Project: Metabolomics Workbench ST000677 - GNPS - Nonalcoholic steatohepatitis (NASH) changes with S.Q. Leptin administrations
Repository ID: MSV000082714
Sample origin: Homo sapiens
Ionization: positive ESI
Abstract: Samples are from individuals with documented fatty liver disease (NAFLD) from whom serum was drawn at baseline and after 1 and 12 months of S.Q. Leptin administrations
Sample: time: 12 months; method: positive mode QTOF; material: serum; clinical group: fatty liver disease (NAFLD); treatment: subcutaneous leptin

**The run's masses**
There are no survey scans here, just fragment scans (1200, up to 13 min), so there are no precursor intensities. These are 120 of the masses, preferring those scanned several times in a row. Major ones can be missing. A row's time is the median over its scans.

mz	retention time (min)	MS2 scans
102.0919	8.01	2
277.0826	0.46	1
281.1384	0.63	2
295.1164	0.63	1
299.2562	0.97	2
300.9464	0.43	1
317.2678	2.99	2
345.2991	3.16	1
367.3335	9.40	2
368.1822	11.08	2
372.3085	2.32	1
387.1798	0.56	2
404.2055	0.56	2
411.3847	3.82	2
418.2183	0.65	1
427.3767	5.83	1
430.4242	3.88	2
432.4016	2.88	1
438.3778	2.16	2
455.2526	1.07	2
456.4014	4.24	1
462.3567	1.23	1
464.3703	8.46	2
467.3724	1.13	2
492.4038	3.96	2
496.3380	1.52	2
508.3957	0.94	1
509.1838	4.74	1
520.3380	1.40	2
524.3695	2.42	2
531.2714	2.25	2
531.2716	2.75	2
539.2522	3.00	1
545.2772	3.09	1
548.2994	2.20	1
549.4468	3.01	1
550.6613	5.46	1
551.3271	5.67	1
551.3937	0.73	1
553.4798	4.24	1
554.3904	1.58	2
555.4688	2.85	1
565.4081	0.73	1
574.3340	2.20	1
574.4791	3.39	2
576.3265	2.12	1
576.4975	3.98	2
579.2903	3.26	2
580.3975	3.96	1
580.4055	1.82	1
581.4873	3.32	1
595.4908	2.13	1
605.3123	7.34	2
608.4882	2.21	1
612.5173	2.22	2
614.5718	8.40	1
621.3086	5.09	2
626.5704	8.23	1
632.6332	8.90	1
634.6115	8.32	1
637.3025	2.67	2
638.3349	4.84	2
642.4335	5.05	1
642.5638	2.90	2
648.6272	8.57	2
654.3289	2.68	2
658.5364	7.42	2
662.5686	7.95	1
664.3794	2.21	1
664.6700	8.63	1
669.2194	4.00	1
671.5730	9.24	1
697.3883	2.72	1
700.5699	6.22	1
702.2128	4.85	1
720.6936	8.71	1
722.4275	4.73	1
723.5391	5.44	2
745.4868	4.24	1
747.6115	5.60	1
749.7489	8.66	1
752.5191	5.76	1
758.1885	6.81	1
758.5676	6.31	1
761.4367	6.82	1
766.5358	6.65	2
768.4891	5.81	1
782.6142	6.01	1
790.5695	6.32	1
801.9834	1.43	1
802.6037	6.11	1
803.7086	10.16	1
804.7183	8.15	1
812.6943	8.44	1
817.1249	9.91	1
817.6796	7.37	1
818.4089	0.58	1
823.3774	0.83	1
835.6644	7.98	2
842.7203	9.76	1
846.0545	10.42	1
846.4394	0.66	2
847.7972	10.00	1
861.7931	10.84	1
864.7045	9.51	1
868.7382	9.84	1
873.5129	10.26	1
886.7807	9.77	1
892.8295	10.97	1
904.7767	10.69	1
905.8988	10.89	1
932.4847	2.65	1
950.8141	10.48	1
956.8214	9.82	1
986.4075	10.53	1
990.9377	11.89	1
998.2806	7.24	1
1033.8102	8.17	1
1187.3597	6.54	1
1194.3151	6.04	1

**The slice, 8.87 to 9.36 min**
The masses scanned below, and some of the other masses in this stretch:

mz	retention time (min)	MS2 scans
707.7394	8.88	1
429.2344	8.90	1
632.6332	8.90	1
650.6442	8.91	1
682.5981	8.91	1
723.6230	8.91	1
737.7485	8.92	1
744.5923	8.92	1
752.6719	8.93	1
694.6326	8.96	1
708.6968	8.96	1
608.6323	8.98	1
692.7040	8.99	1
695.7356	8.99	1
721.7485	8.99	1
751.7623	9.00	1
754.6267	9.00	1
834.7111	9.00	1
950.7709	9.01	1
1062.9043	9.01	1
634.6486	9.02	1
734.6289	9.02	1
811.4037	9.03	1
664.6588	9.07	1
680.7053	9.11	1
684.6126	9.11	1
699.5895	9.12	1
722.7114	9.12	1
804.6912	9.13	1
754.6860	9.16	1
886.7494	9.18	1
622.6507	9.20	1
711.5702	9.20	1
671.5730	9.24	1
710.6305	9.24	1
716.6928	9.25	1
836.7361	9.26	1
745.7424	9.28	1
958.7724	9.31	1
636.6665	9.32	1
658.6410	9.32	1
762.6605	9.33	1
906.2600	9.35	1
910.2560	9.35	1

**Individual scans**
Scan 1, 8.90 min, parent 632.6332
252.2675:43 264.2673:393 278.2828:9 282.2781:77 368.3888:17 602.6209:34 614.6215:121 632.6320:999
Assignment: Composition C42H82NO2+; not identified further. Confidence 1.00.
Peak formulas, by exact mass: 632.6320: C42H82NO2+ precursor | 614.6215: C42H80NO+ loss of H2O | 602.6209: C41H80NO+ loss of CH2O | 368.3888: C24H50NO+ | 282.2781: C18H36NO+ | 264.2673: C18H34N+ | 252.2675: C17H34N+

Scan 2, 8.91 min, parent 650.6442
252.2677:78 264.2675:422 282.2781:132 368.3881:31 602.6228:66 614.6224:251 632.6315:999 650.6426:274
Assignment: The fragments point to ceramide: Cer 18:1;O2/24:0, C42H83NO3, [M+H]+. Double-bond positions are not determined.
Peak formulas, by exact mass: 650.6426: C42H84NO3+ precursor | 632.6315: C42H82NO2+ loss of H2O | 614.6224: C42H80NO+ loss of 2 H2O | 602.6228: C41H80NO+ loss of CH4O2 | 282.2781: C18H36NO+ | 264.2675: C18H34N+ | 252.2677: C17H34N+

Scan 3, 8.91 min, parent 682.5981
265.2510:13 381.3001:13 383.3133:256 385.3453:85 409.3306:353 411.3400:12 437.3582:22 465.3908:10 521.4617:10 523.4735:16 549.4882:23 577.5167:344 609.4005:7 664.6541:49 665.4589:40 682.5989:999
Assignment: [M+NH4]+ of TG 38:1, C41H76O6 (rule-based lipid annotation).
Peak formulas, by exact mass: 682.5989: C41H80NO6+ precursor | 577.5167: C37H69O4+ | 549.4882: C35H65O4+ | 523.4735: C33H63O4+ | 409.3306: C25H45O4+ | 383.3133: C23H43O4+

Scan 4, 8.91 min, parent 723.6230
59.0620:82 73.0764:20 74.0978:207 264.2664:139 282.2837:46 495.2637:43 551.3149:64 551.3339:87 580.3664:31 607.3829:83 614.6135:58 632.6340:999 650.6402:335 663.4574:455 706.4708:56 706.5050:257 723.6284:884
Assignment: Composition C43H83N2O6+; not identified further. Another ion of the same compound would help confirm this.

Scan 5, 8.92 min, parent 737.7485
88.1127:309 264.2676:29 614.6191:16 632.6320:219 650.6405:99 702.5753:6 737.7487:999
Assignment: Fragments with one fitting formula: 88.1127 C5H14N+. Formula candidates: C47H97N2O3+ 0.32. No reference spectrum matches.

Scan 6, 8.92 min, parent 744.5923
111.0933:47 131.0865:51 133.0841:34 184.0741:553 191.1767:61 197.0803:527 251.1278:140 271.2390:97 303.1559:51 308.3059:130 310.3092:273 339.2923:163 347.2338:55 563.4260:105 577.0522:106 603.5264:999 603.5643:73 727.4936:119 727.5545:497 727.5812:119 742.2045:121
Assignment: [M+H]+ of PC O-34:2, C42H82NO7P (rule-based lipid annotation).
Peak formulas, by exact mass: 339.2923: C24H37N+• | 310.3092: C20H40NO+ | 303.1559: C11H28O7P+ | 251.1278: C14H19O4+ | 197.0803: C10H13O4+

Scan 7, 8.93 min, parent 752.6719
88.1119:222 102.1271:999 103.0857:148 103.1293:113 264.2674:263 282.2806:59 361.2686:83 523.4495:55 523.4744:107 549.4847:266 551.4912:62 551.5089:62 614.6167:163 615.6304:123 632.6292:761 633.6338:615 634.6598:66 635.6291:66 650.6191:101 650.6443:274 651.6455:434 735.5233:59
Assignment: Tentative composition C46H90NO6+. This scan alone may not settle the call. Confidence 0.77.
Peak formulas, by exact mass: 650.6443: C42H84NO3+ | 635.6291: C42H83O3+ | 632.6292: C42H82NO2+ | 549.4847: C35H65O4+ | 523.4744: C33H63O4+ | 264.2674: C18H34N+

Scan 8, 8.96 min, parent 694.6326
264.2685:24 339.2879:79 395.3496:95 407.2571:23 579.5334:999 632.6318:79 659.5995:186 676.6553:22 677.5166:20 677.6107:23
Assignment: Likely formula C43H80O5 ([M+NH4]+, ion C43H84NO5+). Confidence 0.95.
Peak formulas, by exact mass: 659.5995: C43H79O4+ loss of H2O + NH3 | 632.6318: C42H82NO2+ loss of CH2O3 | 579.5334: C37H71O4+ | 395.3496: C25H47O3+ | 339.2879: C21H39O3+

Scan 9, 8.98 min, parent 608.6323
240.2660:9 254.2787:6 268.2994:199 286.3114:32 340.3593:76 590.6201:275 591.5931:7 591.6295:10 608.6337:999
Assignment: Likely formula C40H81NO2 ([M+H]+, ion C40H82NO2+). Confidence 1.00.
Peak formulas, by exact mass: 608.6337: C40H82NO2+ precursor | 590.6201: C40H80NO+ loss of H2O | 286.3114: C18H40NO+ | 268.2994: C18H38N+

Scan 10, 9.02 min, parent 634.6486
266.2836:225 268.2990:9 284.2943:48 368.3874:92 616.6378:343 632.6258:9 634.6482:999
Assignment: Composition C42H84NO2+; not identified further. Confidence 1.00.
Peak formulas, by exact mass: 634.6482: C42H84NO2+ precursor | 616.6378: C42H82NO+ loss of H2O | 368.3874: C24H50NO+ | 284.2943: C18H38NO+ | 266.2836: C18H36N+

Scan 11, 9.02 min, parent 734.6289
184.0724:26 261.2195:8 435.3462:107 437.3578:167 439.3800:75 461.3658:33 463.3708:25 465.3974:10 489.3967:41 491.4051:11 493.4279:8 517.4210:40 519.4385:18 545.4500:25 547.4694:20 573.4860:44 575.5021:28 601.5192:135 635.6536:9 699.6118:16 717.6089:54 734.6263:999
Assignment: Lipid: TG 42:3 (C45H80O6, [M+NH4]+).
Peak formulas, by exact mass: 734.6263: C45H84NO6+ precursor | 601.5192: C39H69O4+ | 575.5021: C37H67O4+ | 573.4860: C37H65O4+ | 547.4694: C35H63O4+ | 519.4385: C33H59O4+ | 517.4210: C33H57O4+ | 491.4051: C31H55O4+ | 439.3800: C27H51O4+ | 435.3462: C27H47O4+ | 261.2195: C18H29O+

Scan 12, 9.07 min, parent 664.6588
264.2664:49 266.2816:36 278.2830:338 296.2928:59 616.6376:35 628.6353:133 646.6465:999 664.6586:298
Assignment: Likely formula C43H85NO3 ([M+H]+, ion C43H86NO3+). Confidence 0.99. Class: Sphingolipids.
Peak formulas, by exact mass: 664.6586: C43H86NO3+ precursor | 646.6465: C43H84NO2+ loss of H2O | 628.6353: C43H82NO+ loss of 2 H2O | 296.2928: C19H38NO+ | 278.2830: C19H36N+ | 264.2664: C18H34N+

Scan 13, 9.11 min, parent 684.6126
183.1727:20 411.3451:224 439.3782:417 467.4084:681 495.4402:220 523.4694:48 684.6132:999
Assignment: Lipid: TG 38:0 (C41H78O6, [M+NH4]+).
Peak formulas, by exact mass: 684.6132: C41H82NO6+ precursor | 523.4694: C33H63O4+ | 495.4402: C31H59O4+ | 467.4084: C29H55O4+ | 439.3782: C27H51O4+ | 411.3451: C25H47O4+

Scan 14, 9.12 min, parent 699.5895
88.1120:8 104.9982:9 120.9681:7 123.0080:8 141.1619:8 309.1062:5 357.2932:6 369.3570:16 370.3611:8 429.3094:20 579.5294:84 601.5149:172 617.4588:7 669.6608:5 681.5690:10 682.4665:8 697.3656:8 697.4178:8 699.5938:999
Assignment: Reads as inorganic or metal-containing ion. Confidence 0.80.

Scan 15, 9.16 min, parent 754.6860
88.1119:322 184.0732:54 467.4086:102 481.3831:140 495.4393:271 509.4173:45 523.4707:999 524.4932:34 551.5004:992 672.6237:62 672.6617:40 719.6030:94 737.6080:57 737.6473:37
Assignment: Composition C46H92NO6+; not identified further. Confidence 0.98. Class: Glycerolipids.
Peak formulas, by exact mass: 672.6617: C45H86NO2+ | 551.5004: C35H67O4+ | 523.4707: C33H63O4+ | 495.4393: C31H59O4+ | 467.4086: C29H55O4+

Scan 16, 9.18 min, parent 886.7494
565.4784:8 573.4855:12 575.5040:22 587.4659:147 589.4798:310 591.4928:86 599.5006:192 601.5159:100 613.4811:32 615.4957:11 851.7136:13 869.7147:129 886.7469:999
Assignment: Tentative composition C55H100NO7+.
Peak formulas, by exact mass: 886.7469: C55H100NO7+ precursor | 851.7136: C55H95O6+ loss of H2O + NH3 | 613.4811: C39H65O5+ | 601.5159: C39H69O4+ | 599.5006: C39H67O4+ | 591.4928: C37H67O5+ | 589.4798: C37H65O5+ | 587.4659: C37H63O5+ | 575.5040: C37H67O4+

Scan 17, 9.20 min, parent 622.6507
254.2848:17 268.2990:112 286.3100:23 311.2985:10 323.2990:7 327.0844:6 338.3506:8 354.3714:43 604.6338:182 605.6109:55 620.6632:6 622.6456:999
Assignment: Likely formula C41H83NO2 ([M+H]+, ion C41H84NO2+). Confidence 0.96. Class: Fatty Acyls.
Structure candidates for C41H83NO2 [M+H]+, most likely first: CCCCCCCCCCCCCCCCCCCCCCC(=O)NC(C)C(O)CCCCCCCCCCCCCCC (in silico) (0.19) | other (0.81)
Peak formulas, by exact mass: 622.6456: C41H84NO2+ precursor | 604.6338: C41H82NO+ loss of H2O | 354.3714: C23H48NO+ | 286.3100: C18H40NO+ | 268.2990: C18H38N+ | 254.2848: C17H36N+

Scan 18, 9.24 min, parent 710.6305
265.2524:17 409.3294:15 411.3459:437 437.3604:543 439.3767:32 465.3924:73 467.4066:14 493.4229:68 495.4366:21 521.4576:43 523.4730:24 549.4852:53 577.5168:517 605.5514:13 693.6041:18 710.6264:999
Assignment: Lipid: TG 40:1 (C43H80O6, [M+NH4]+).
Peak formulas, by exact mass: 710.6264: C43H84NO6+ precursor | 577.5168: C37H69O4+ | 549.4852: C35H65O4+ | 523.4730: C33H63O4+ | 521.4576: C33H61O4+ | 493.4229: C31H57O4+ | 465.3924: C29H53O4+ | 439.3767: C27H51O4+ | 437.3604: C27H49O4+ | 411.3459: C25H47O4+

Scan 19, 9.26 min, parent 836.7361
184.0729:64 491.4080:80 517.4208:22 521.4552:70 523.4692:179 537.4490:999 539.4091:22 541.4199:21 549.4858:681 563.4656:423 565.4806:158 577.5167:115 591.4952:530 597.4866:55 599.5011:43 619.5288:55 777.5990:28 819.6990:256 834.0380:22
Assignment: Likely formula C51H94O7 ([M+NH4]+, ion C51H98NO7+). Confidence 0.98.
Peak formulas, by exact mass: 619.5288: C39H71O5+ | 591.4952: C37H67O5+ | 577.5167: C37H69O4+ | 565.4806: C35H65O5+ | 563.4656: C35H63O5+ | 549.4858: C35H65O4+ | 537.4490: C33H61O5+ | 523.4692: C33H63O4+ | 521.4552: C33H61O4+ | 491.4080: C31H55O4+

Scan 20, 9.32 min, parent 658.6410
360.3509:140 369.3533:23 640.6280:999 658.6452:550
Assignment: Composition C42H85NNaO2+; not identified further. Another ion of the same compound would help confirm this.

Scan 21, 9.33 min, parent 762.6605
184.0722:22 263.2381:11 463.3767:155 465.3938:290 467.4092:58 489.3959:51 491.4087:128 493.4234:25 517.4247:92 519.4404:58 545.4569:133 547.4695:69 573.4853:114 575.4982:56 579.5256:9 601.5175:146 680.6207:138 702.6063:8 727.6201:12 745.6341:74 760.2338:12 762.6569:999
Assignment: Composition C47H88NO6+; not identified further. Confidence 1.00.
Peak formulas, by exact mass: 762.6569: C47H88NO6+ precursor | 745.6341: C47H85O6+ loss of NH3 | 680.6207: C42H82NO5+ loss of C5H6O | 601.5175: C39H69O4+ | 575.4982: C37H67O4+ | 573.4853: C37H65O4+ | 547.4695: C35H63O4+ | 545.4569: C35H61O4+ | 519.4404: C33H59O4+ | 517.4247: C33H57O4+ | 493.4234: C31H57O4+ | 491.4087: C31H55O4+ | 489.3959: C31H53O4+ | 467.4092: C29H55O4+ | 465.3938: C29H53O4+ | 463.3767: C29H51O4+

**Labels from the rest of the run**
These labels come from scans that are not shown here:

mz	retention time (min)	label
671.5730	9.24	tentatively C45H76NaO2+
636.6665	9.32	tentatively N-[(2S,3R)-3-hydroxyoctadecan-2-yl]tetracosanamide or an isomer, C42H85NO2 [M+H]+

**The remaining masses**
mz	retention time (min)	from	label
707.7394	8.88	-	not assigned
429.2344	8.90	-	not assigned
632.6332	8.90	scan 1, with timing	probably [M+H-H2O]+ of the molecule that gives 650.6442 (Cer 18:1;O2/24:0)
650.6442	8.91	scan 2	Cer 18:1;O2/24:0, C42H83NO3 [M+H]+
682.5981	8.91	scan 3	TG 38:1, C41H76O6 [M+NH4]+
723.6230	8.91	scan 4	probably C43H83N2O6+
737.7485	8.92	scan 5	not assigned
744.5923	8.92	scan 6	PC O-34:2, C42H82NO7P [M+H]+
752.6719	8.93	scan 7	tentatively C46H90NO6+
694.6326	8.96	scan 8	probably C43H80O5 [M+NH4]+
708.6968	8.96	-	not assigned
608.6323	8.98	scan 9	probably C40H81NO2 [M+H]+
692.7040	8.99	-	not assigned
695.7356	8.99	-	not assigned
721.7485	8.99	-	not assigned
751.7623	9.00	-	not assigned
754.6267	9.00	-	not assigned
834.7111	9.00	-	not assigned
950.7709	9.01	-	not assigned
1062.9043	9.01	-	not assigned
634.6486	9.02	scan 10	C42H84NO2+
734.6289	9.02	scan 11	TG 42:3, C45H80O6 [M+NH4]+
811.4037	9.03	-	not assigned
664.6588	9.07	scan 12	probably C43H85NO3 [M+H]+
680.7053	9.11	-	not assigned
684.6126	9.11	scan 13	TG 38:0, C41H78O6 [M+NH4]+
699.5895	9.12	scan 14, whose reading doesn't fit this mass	not assigned
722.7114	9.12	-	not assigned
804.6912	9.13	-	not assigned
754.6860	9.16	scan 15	C46H92NO6+
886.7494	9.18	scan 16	tentatively C55H100NO7+
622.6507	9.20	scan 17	probably C41H83NO2 [M+H]+
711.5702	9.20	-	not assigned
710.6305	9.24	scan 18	TG 40:1, C43H80O6 [M+NH4]+
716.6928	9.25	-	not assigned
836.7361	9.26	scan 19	probably C51H94O7 [M+NH4]+
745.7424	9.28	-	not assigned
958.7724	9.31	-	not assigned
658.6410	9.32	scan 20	probably C42H85NNaO2+
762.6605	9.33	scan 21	C47H88NO6+
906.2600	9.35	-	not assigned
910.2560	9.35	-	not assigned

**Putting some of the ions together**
- At 8.91 min, 2 masses probably come from one molecule, Cer 18:1;O2/24:0 (C42H83NO3): 650.6442 [M+H]+ and 632.6332 [M+H-H2O]+.